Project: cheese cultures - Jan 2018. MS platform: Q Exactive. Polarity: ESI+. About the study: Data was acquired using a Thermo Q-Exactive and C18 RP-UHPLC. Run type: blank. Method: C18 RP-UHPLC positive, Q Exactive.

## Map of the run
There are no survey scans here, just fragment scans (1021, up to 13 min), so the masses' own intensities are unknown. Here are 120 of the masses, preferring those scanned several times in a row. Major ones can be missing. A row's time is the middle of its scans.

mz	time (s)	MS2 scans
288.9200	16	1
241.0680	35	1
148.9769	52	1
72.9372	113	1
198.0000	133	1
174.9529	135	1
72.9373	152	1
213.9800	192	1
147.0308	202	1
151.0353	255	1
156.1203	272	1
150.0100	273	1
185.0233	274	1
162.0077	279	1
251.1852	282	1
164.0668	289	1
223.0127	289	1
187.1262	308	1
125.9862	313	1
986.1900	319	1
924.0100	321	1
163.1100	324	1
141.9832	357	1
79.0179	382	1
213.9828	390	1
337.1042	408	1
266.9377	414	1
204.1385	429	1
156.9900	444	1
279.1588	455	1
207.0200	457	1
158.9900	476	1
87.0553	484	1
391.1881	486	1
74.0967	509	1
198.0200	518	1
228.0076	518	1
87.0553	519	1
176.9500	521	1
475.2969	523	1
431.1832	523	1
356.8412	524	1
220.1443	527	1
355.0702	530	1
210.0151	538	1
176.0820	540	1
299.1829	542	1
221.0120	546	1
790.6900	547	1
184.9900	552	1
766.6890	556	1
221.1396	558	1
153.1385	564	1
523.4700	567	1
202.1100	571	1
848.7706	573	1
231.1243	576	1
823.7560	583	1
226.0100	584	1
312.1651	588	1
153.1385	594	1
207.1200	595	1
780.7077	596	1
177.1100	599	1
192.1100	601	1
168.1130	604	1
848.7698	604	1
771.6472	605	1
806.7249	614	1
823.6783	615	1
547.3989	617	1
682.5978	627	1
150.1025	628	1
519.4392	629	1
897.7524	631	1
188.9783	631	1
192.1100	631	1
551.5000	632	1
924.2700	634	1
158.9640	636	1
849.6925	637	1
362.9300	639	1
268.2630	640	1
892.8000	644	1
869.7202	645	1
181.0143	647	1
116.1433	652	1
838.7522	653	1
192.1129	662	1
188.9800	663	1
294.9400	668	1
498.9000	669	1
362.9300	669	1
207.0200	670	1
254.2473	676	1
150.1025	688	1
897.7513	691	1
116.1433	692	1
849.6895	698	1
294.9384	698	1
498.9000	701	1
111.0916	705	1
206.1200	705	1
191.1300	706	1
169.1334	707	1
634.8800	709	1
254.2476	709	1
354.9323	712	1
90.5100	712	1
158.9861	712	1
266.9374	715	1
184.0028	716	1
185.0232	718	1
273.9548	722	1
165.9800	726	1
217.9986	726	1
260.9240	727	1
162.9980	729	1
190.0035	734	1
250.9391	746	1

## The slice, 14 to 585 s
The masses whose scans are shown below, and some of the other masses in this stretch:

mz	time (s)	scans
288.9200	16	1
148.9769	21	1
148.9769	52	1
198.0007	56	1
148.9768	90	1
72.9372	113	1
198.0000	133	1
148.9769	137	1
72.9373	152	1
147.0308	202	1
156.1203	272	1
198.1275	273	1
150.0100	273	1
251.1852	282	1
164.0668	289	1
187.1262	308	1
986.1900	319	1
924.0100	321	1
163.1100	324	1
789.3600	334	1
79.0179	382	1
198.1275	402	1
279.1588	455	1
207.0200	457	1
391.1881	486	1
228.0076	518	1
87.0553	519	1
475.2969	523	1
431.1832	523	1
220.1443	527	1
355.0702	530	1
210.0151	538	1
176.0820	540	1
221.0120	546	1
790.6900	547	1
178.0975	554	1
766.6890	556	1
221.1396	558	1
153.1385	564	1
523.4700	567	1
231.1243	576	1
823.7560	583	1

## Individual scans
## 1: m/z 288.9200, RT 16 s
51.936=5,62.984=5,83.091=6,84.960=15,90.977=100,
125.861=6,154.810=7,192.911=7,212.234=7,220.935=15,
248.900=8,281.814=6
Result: Likely inorganic or metal-containing ion.

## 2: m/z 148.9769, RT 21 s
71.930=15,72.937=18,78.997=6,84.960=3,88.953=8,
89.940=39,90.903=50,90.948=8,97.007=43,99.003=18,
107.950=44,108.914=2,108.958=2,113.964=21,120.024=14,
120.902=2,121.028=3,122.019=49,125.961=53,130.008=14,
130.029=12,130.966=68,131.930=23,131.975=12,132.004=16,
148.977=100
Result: Likely inorganic or metal-containing ion.

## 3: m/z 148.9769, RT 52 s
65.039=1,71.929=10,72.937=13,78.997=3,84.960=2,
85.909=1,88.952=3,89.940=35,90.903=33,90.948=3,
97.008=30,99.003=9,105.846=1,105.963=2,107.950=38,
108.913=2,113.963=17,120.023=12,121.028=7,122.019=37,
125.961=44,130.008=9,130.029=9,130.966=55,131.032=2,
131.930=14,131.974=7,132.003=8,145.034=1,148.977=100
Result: Likely inorganic or metal-containing ion.

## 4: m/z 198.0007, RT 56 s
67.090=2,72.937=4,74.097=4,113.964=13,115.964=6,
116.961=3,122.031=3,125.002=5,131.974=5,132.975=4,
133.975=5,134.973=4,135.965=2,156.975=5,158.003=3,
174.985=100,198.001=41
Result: Likely inorganic or metal-containing ion.

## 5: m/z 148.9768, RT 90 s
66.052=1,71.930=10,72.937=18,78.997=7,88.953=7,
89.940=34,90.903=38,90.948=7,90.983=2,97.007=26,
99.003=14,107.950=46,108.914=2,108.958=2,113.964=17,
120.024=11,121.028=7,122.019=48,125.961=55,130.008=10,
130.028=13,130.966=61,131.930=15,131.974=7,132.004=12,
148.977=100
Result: Likely inorganic or metal-containing ion.

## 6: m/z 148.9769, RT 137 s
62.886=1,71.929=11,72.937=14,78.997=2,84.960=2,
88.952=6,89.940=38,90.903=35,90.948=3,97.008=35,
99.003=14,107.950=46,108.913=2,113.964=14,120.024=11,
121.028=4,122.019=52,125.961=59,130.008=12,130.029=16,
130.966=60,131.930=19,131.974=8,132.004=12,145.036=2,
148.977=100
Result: Likely inorganic or metal-containing ion.

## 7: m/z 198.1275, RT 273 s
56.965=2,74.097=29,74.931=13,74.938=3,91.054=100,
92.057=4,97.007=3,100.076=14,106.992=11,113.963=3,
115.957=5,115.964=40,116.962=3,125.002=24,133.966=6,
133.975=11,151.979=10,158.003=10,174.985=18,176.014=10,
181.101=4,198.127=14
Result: Tentative composition C14H16N+. A better scan would help confirm this.

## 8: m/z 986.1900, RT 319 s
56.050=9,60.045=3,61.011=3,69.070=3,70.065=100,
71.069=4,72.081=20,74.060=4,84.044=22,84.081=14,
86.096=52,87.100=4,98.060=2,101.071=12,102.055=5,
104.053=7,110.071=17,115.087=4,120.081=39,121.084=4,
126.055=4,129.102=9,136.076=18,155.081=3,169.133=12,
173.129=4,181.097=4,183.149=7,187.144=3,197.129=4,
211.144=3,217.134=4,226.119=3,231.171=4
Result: Low-mass fragments fit 120.081 C8H10N+, 101.071 C4H9N2O+, 86.096 C5H12N+, 84.081 C5H10N+, 84.044 C4H6NO+, 72.081 C4H10N+, 70.065 C4H8N+, 56.050 C3H6N+. Often a marker: 120.081 (phenylalanine immonium), 86.096 (leucine or isoleucine immonium), 84.044 (glutamate or glutamine fragment); isomers are possible.

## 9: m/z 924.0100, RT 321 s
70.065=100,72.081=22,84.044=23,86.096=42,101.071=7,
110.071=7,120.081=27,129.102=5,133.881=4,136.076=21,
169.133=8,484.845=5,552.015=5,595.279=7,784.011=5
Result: Low-mass fragments fit 101.071 C4H9N2O+, 86.096 C5H12N+, 84.044 C4H6NO+, 72.081 C4H10N+, 70.065 C4H8N+. Often a marker: 86.096 (leucine or isoleucine immonium), 84.044 (glutamate or glutamine fragment), 70.065 (proline immonium); isomers are possible.

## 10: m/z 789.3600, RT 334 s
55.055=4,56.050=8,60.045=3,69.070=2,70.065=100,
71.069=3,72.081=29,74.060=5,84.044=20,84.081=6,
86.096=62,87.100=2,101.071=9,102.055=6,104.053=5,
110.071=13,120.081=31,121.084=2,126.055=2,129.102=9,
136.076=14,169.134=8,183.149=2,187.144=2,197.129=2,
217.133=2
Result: Low-mass fragments fit 120.081 C8H10N+, 102.055 C4H8NO2+, 101.071 C4H9N2O+, 86.096 C5H12N+, 84.081 C5H10N+, 84.044 C4H6NO+, 74.060 C3H8NO+, 72.081 C4H10N+, 70.065 C4H8N+, 56.050 C3H6N+. Often a marker: 120.081 (phenylalanine immonium), 86.096 (leucine or isoleucine immonium), 84.044 (glutamate or glutamine fragment); isomers are possible.

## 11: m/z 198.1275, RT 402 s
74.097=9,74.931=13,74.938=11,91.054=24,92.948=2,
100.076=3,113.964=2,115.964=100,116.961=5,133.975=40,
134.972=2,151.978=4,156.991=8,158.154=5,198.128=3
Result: Composition C14H16N+; not identified further. Some main peaks are unassigned, so the spectrum may be mixed.

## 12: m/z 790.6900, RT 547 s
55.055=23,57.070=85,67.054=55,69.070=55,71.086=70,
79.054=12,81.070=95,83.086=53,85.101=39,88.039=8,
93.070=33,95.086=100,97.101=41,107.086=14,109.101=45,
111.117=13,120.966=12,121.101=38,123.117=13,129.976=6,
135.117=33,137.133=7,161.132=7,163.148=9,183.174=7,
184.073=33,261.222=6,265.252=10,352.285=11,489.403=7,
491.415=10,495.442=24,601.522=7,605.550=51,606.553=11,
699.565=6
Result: Low-mass fragments fit 137.133 C10H17+, 123.117 C9H15+, 121.101 C9H13+, 111.117 C8H15+, 109.101 C8H13+, 107.086 C8H11+, 97.101 C7H13+, 95.086 C7H11+, 93.070 C7H9+, 88.039 C3H6NO2+, 85.101 C6H13+, 83.086 C6H11+, 81.070 C6H9+, 79.054 C6H7+, 71.086 C5H11+, 69.070 C5H9+, 67.054 C5H7+, 57.070 C4H9+, 55.055 C4H7+.

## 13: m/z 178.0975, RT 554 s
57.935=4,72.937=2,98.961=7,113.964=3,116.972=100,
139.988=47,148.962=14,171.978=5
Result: Composition C9H12N3O+; not identified further. A better scan would help confirm this. Some main peaks are unassigned, so the spectrum may be mixed.

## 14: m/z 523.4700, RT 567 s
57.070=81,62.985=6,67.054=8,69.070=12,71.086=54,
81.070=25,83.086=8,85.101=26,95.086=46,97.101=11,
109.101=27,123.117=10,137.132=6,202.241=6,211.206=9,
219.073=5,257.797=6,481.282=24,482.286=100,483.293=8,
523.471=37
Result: Composition C33H63O4+; not identified further.
Annotated peaks:
m/z 57.070 C4H9+
m/z 67.054 C5H7+
m/z 69.070 C5H9+
m/z 71.086 C5H11+
m/z 81.070 C6H9+
m/z 83.086 C6H11+
m/z 85.101 C6H13+
m/z 95.086 C7H11+
m/z 97.101 C7H13+
m/z 109.101 C8H13+
m/z 123.117 C9H15+
m/z 137.132 C10H17+
m/z 211.206 C14H27O+
m/z 523.471 C33H63O4+ (precursor)

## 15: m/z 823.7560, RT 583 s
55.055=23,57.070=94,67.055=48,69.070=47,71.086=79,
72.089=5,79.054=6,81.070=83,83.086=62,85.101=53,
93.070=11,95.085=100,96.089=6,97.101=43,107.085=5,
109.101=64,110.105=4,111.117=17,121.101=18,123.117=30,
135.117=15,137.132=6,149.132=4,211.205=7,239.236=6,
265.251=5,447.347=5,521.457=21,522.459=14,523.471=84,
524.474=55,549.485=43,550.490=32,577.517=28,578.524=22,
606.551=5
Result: Low-mass fragments fit 135.117 C10H15+, 121.101 C9H13+, 111.117 C8H15+, 109.101 C8H13+, 97.101 C7H13+, 95.085 C7H11+, 93.070 C7H9+, 85.101 C6H13+, 83.086 C6H11+, 81.070 C6H9+, 79.054 C6H7+, 71.086 C5H11+, 69.070 C5H9+, 67.055 C5H7+, 57.070 C4H9+, 55.055 C4H7+.

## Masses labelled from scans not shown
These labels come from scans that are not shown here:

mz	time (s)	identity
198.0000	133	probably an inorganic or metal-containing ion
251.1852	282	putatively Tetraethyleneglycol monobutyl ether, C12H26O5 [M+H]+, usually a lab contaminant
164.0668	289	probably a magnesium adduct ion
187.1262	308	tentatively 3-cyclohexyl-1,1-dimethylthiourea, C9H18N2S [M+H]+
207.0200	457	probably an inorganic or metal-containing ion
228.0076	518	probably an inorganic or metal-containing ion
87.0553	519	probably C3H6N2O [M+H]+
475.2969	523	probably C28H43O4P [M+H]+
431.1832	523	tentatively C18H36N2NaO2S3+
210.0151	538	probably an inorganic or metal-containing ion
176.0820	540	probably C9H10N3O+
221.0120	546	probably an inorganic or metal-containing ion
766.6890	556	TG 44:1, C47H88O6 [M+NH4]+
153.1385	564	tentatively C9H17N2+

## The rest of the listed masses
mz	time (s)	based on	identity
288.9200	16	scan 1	probably an inorganic or metal-containing ion
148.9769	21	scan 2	probably an inorganic or metal-containing ion
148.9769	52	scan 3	probably an inorganic or metal-containing ion
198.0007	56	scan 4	probably an inorganic or metal-containing ion
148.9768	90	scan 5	probably an inorganic or metal-containing ion
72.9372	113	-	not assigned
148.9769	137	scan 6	probably an inorganic or metal-containing ion
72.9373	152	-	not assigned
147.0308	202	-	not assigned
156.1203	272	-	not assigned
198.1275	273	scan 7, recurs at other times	tentatively C14H16N+ (perhaps background, or a peak's tail)
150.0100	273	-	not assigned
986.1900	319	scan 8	not assigned
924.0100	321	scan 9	not assigned
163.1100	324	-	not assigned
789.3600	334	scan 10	not assigned
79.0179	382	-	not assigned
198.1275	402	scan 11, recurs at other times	probably C14H16N+ (the spectrum may be mixed) (perhaps background, or a peak's tail)
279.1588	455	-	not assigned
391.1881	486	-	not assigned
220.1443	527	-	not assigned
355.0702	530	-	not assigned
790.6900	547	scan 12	not assigned
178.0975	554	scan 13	probably C9H12N3O+ (the spectrum may be mixed)
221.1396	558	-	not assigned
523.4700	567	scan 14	C33H63O4+
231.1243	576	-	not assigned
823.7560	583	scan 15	not assigned